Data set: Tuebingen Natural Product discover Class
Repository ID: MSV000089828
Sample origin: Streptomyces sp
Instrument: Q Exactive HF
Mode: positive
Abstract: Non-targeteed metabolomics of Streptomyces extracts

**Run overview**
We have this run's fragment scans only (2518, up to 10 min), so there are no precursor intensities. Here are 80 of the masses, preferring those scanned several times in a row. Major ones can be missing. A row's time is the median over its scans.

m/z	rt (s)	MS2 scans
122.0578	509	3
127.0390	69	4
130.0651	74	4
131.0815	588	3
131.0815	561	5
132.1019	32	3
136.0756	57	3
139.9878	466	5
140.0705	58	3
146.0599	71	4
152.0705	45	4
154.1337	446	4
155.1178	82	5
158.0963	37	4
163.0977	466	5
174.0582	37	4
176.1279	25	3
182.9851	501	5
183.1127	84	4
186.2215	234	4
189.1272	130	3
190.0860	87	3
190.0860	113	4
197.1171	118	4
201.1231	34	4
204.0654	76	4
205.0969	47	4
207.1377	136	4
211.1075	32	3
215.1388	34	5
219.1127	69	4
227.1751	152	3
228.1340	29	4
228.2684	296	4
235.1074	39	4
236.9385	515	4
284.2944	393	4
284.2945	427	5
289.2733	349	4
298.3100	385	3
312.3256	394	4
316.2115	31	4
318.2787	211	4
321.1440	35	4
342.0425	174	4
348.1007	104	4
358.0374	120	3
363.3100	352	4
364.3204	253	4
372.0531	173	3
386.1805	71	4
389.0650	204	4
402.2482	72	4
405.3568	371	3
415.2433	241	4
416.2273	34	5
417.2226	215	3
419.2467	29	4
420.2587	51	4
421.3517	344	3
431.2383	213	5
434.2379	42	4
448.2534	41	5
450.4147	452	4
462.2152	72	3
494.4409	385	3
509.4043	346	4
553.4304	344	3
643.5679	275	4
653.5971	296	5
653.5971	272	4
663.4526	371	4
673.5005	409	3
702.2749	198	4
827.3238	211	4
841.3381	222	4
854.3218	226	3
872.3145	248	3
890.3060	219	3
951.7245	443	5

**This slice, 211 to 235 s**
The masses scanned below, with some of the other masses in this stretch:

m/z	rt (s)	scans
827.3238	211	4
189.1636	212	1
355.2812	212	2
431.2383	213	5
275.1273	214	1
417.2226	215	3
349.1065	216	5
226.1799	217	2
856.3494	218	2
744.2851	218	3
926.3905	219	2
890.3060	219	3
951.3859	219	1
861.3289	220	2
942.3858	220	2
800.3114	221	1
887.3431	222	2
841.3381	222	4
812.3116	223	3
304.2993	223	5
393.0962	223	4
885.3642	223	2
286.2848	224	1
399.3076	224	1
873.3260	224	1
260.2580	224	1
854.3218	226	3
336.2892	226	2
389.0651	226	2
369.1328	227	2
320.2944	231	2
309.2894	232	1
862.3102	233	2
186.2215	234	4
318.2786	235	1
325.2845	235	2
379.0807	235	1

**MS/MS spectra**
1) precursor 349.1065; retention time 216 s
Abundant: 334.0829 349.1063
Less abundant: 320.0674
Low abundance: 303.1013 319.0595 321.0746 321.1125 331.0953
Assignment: The ion is C21H17O5+. Possibly formed in the source.

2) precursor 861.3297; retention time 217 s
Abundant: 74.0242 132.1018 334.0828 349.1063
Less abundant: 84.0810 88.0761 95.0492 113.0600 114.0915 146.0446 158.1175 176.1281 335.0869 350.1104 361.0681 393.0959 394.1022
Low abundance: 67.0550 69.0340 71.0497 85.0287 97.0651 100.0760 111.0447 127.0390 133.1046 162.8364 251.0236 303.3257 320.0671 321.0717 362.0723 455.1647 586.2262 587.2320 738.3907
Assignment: Fragments with one fitting formula: 158.1175 C8H16NO2+, 146.0446 C5H8NO4+, 132.1018 C6H14NO2+, 127.0390 C6H7O3+, 114.0915 C6H12NO+, 113.0600 C6H9O2+, 100.0760 C5H10NO+, 97.0651 C6H9O+, 95.0492 C6H7O+, 88.0761 C4H10NO+, 85.0287 C4H5O2+, 84.0810 C5H10N+, 74.0242 C2H4NO2+, 69.0340 C4H5O+. Possible markers: 84.0810 (lysine or pipecolate immonium). Formula: undetermined. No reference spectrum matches.

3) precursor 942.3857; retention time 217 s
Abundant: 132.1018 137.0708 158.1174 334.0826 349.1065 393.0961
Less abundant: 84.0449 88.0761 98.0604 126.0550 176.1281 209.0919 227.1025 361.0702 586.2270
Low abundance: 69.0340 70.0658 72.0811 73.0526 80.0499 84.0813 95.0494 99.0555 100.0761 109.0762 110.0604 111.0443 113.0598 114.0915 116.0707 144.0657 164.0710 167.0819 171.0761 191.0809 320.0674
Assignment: Fragments with one fitting formula: 158.1174 C8H16NO2+, 144.0657 C6H10NO3+, 137.0708 C7H9N2O+, 132.1018 C6H14NO2+, 126.0550 C6H8NO2+, 114.0915 C6H12NO+, 113.0598 C6H9O2+, 110.0604 C6H8NO+, 109.0762 C6H9N2+, 100.0761 C5H10NO+, 99.0555 C4H7N2O+, 98.0604 C5H8NO+, 95.0494 C6H7O+, 88.0761 C4H10NO+, 84.0813 C5H10N+, 84.0449 C4H6NO+. Possible markers: 84.0449 (glutamate or glutamine fragment). Formula: undetermined. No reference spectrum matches.

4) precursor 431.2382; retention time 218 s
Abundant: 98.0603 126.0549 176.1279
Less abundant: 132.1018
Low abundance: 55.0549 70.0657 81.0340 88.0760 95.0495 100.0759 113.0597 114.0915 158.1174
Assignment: Tentative formulas, best first: C20H35N2O8+, score 0.67. Under C20H35N2O8+: peaks explained: 176.1279 C8H18NO3+, 158.1174 C8H16NO2+, 132.1018 C6H14NO2+, 126.0549 C6H8NO2+, 98.0603 C5H8NO+, 95.0495 C6H7O+, 88.0760 C4H10NO+, 70.0657 C4H8N+, 55.0549 C4H7+. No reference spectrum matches.

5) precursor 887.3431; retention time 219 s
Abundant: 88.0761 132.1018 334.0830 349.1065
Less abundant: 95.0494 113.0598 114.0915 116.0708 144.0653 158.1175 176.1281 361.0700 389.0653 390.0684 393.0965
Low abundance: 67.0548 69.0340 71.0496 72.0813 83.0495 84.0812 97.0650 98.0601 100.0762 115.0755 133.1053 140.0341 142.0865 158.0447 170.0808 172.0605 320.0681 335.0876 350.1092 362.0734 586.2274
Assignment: Fragments with one fitting formula: 172.0605 C7H10NO4+, 158.1175 C8H16NO2+, 158.0447 C6H8NO4+, 144.0653 C6H10NO3+, 142.0865 C7H12NO2+, 132.1018 C6H14NO2+, 116.0708 C5H10NO2+, 115.0755 C6H11O2+, 114.0915 C6H12NO+, 113.0598 C6H9O2+, 100.0762 C5H10NO+, 98.0601 C5H8NO+, 97.0650 C6H9O+, 95.0494 C6H7O+, 88.0761 C4H10NO+, 84.0812 C5H10N+, 83.0495 C5H7O+, 72.0813 C4H10N+, 71.0496 C4H7O+, 69.0340 C4H5O+. Formula: undetermined. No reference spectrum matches.

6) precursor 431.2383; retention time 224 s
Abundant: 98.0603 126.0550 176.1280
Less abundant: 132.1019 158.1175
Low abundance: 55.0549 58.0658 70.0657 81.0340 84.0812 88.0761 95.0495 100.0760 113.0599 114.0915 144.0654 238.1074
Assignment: Tentative formulas, best first: C20H35N2O8+, score 0.64. Under C20H35N2O8+: fragment formulas: 176.1280 C8H18NO3+, 158.1175 C8H16NO2+, 132.1019 C6H14NO2+, 126.0550 C6H8NO2+, 114.0915 C6H12NO+, 98.0603 C5H8NO+, 95.0495 C6H7O+, 88.0761 C4H10NO+, 81.0340 C5H5O+, 70.0657 C4H8N+, 55.0549 C4H7+. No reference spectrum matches.

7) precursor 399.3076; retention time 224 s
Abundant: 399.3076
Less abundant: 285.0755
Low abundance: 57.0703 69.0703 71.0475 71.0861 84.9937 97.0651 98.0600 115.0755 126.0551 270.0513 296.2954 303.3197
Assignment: The ion is C21H44NaO5+. This ion alone may not settle the call.

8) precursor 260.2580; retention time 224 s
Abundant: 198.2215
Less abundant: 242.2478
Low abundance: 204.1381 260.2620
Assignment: C15H34NO2+; most likely C15H33NO2 as [M+H]+. No structure assigned.
Fragment ions:
  m/z 198.2215 C13H28N+ (C2H6O2 lost)
  m/z 242.2478 C15H32NO+ (H2O lost)

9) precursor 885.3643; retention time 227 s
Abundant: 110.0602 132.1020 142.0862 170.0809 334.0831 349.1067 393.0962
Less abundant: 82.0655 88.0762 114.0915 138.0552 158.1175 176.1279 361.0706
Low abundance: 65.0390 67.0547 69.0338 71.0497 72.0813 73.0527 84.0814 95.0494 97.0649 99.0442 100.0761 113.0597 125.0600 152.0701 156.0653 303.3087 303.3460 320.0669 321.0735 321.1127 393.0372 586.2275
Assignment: Fragments with one fitting formula: 170.0809 C8H12NO3+, 158.1175 C8H16NO2+, 142.0862 C7H12NO2+, 138.0552 C7H8NO2+, 132.1020 C6H14NO2+, 114.0915 C6H12NO+, 110.0602 C6H8NO+, 100.0761 C5H10NO+, 97.0649 C6H9O+, 95.0494 C6H7O+, 88.0762 C4H10NO+, 84.0814 C5H10N+, 82.0655 C5H8N+. Formula: undetermined. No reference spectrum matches.

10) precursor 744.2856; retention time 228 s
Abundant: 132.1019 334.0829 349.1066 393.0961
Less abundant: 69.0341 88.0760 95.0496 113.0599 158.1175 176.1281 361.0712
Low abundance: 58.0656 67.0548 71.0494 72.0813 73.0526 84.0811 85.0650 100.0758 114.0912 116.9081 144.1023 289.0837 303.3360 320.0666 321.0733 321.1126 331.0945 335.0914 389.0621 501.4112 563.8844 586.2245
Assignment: C37H46NO15+; most likely C37H45NO15 as [M+H]+. No structure assigned. Likely class: Anthracyclines.
Fragment ions:
  m/z 58.0656 C3H8N+
  m/z 67.0548 C5H7+
  m/z 69.0341 C4H5O+
  m/z 71.0494 C4H7O+
  m/z 84.0811 C5H10N+
  m/z 88.0760 C4H10NO+
  m/z 95.0496 C6H7O+
  m/z 100.0758 C5H10NO+
  m/z 113.0599 C6H9O2+
  m/z 114.0912 C6H12NO+
  m/z 132.1019 C6H14NO2+
  m/z 158.1175 C8H16NO2+
  m/z 176.1281 C8H18NO3+
  m/z 335.0914 C20H15O5+
  m/z 349.1066 C21H17O5+
  m/z 361.0712 C21H13O6+

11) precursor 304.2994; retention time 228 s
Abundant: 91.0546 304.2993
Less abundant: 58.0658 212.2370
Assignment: [M]+ of C21H38N: Benzododecinium, CCCCCCCCCCCC[N+](C)(C)Cc1ccccc1, or an isomer much like it. Likely class: Benzene and substituted derivatives.
Fragment ions:
  m/z 58.0658 C3H8N+
  m/z 91.0546 C7H7+
  m/z 212.2370 C14H30N+ (C7H8 lost)
  m/z 304.2993 precursor

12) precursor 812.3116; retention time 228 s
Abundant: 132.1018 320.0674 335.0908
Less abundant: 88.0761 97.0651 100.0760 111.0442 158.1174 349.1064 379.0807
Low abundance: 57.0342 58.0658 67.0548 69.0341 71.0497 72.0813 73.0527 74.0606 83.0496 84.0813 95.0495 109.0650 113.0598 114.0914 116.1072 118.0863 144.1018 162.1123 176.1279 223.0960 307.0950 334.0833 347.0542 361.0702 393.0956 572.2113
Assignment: C41H50NO16+; most likely C41H49NO16 as [M+H]+. No structure assigned.
Fragment ions:
  m/z 57.0342 C3H5O+
  m/z 58.0658 C3H8N+
  m/z 67.0548 C5H7+
  m/z 69.0341 C4H5O+
  m/z 71.0497 C4H7O+
  m/z 72.0813 C4H10N+
  m/z 74.0606 C3H8NO+
  m/z 83.0496 C5H7O+
  m/z 84.0813 C5H10N+
  m/z 88.0761 C4H10NO+
  m/z 95.0495 C6H7O+
  m/z 97.0651 C6H9O+
  m/z 100.0760 C5H10NO+
  m/z 109.0650 C7H9O+
  m/z 111.0442 C6H7O2+
  m/z 113.0598 C6H9O2+
  m/z 114.0914 C6H12NO+
  m/z 118.0863 C5H12NO2+
  m/z 132.1018 C6H14NO2+
  m/z 144.1018 C7H14NO2+
  m/z 158.1174 C8H16NO2+
  m/z 162.1123 C7H16NO3+
  m/z 176.1279 C8H18NO3+
  m/z 223.0960 C12H15O4+
  m/z 320.0674 C19H12O5+•
  m/z 334.0833 C20H14O5+•
  m/z 335.0908 C20H15O5+
  m/z 349.1064 C21H17O5+
  m/z 379.0807 C21H15O7+
  m/z 572.2113 C26H36O14+•
Chance of each structure for C41H49NO16 [M+H]+:
  1-Hydroxyauramycin B, COC(=O)C1c2cc3c(c(O)c2C(OC2CC(N(C)C)C(OC4CC5OC6CC(=O)C(C)OC6OC5C(C)O4)C(C)O2)CC1(C)O)C(=O)c1c(O)ccc(O)c1C3=O: 0.43
  COC(=O)C1c2c(O)c3c(c(O)c2C(OC2CC(N(C)C)C(OC4CC5OC6CC(=O)C(C)OC6OC5C(C)O4)C(C)O2)CC1(C)O)C(=O)c1c(O)cccc1C3=O: 0.05
  other: 0.52

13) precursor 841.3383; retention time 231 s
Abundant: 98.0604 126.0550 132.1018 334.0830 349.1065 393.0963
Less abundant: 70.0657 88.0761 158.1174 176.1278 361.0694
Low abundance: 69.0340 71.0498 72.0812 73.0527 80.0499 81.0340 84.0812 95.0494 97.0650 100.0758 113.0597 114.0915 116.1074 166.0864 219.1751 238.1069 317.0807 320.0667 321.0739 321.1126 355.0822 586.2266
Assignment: C42H53N2O16+; most likely C42H52N2O16 as [M+H]+. No structure assigned.
Fragment ions:
  m/z 70.0657 C4H8N+
  m/z 72.0812 C4H10N+
  m/z 81.0340 C5H5O+
  m/z 84.0812 C5H10N+
  m/z 88.0761 C4H10NO+
  m/z 95.0494 C6H7O+
  m/z 98.0604 C5H8NO+
  m/z 100.0758 C5H10NO+
  m/z 113.0597 C6H9O2+
  m/z 114.0915 C6H12NO+
  m/z 126.0550 C6H8NO2+
  m/z 132.1018 C6H14NO2+
  m/z 158.1174 C8H16NO2+
  m/z 176.1278 C8H18NO3+
  m/z 219.1751 C15H23O+
  m/z 334.0830 C20H14O5+•
  m/z 349.1065 C21H17O5+
  m/z 393.0963 C22H17O7+
Chance of each structure for C42H52N2O16 [M+H]+:
  CCC1(O)CC(OC2CC(N(C)C)C(OC3CC(O)C(OC4OC(C)C(=O)C=C4N)C(C)O3)C(C)O2)c2c(cc3c(c2O)C(=O)c2c(O)ccc(O)c2C3=O)C1C(=O)OC: 0.44
  11-Hydroxy-aclacinomycin X, CCC1(O)CC(OC2CC(N(C)C)C(OC3CC(O)C(OC4OC(C)C(=O)C=C4N)C(C)O3)C(C)O2)c2c(O)c3c(c(O)c2C1C(=O)OC)C(=O)c1cccc(O)c1C3=O: 0.11
  other: 0.45

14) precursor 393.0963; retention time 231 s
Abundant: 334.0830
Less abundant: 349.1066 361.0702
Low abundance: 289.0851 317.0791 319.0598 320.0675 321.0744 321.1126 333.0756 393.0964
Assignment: The ion is C22H17O7+. Possibly formed in the source.
Fragment ions:
  m/z 319.0598 C19H11O5+ (C3H6O2 lost)
  m/z 320.0675 C19H12O5+•
  m/z 333.0756 C20H13O5+ (C2H4O2 lost)
  m/z 334.0830 C20H14O5+•
  m/z 349.1066 C21H17O5+ (CO2 lost)
  m/z 361.0702 C21H13O6+ (CH4O lost)
  m/z 393.0964 precursor

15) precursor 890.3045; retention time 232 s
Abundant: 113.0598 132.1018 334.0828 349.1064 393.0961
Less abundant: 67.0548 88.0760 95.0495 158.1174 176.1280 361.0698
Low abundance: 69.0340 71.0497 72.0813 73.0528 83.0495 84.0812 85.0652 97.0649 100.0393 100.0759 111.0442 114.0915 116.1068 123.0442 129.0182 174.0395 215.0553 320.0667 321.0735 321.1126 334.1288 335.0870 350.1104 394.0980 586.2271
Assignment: Fragments with one fitting formula: 158.1174 C8H16NO2+, 132.1018 C6H14NO2+, 114.0915 C6H12NO+, 113.0598 C6H9O2+, 111.0442 C6H7O2+, 100.0759 C5H10NO+, 97.0649 C6H9O+, 95.0495 C6H7O+, 88.0760 C4H10NO+, 84.0812 C5H10N+, 69.0340 C4H5O+. Formula: undetermined. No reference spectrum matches.

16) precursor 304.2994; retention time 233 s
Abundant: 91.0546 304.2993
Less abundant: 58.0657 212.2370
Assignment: [M]+ of C21H38N: Benzododecinium, CCCCCCCCCCCC[N+](C)(C)Cc1ccccc1, or an isomer much like it. Likely class: Benzene and substituted derivatives.
Fragment ions:
  m/z 58.0657 C3H8N+
  m/z 91.0546 C7H7+
  m/z 212.2370 C14H30N+ (C7H8 lost)
  m/z 304.2993 precursor

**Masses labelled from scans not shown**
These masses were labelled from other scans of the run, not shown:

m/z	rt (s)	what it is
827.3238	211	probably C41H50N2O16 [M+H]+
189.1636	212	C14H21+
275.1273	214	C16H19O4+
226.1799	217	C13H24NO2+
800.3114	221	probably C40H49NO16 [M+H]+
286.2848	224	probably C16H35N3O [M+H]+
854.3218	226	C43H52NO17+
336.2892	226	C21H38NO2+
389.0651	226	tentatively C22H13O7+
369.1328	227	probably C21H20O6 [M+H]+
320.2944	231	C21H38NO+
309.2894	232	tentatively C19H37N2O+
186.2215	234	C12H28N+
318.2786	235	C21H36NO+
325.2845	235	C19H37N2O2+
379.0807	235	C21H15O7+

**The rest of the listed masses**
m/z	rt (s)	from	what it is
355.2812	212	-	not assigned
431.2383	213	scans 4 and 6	not assigned
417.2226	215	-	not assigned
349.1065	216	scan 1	probably C21H17O5+
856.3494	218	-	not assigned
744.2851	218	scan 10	probably C37H45NO15 [M+H]+
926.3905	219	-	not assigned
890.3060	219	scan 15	not assigned
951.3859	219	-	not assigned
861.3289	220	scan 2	not assigned
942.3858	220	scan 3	not assigned
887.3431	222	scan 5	not assigned
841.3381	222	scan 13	probably C42H52N2O16 [M+H]+
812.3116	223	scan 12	probably C41H49NO16 [M+H]+
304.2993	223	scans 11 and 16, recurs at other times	Benzododecinium or an isomer, C21H38N [M]+, usually a lab contaminant (perhaps background, or a peak's tail)
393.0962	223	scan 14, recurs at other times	C22H17O7+ (perhaps background, or a peak's tail)
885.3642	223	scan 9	not assigned
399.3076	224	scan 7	probably C21H44NaO5+
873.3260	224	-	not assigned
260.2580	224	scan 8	probably C15H33NO2 [M+H]+
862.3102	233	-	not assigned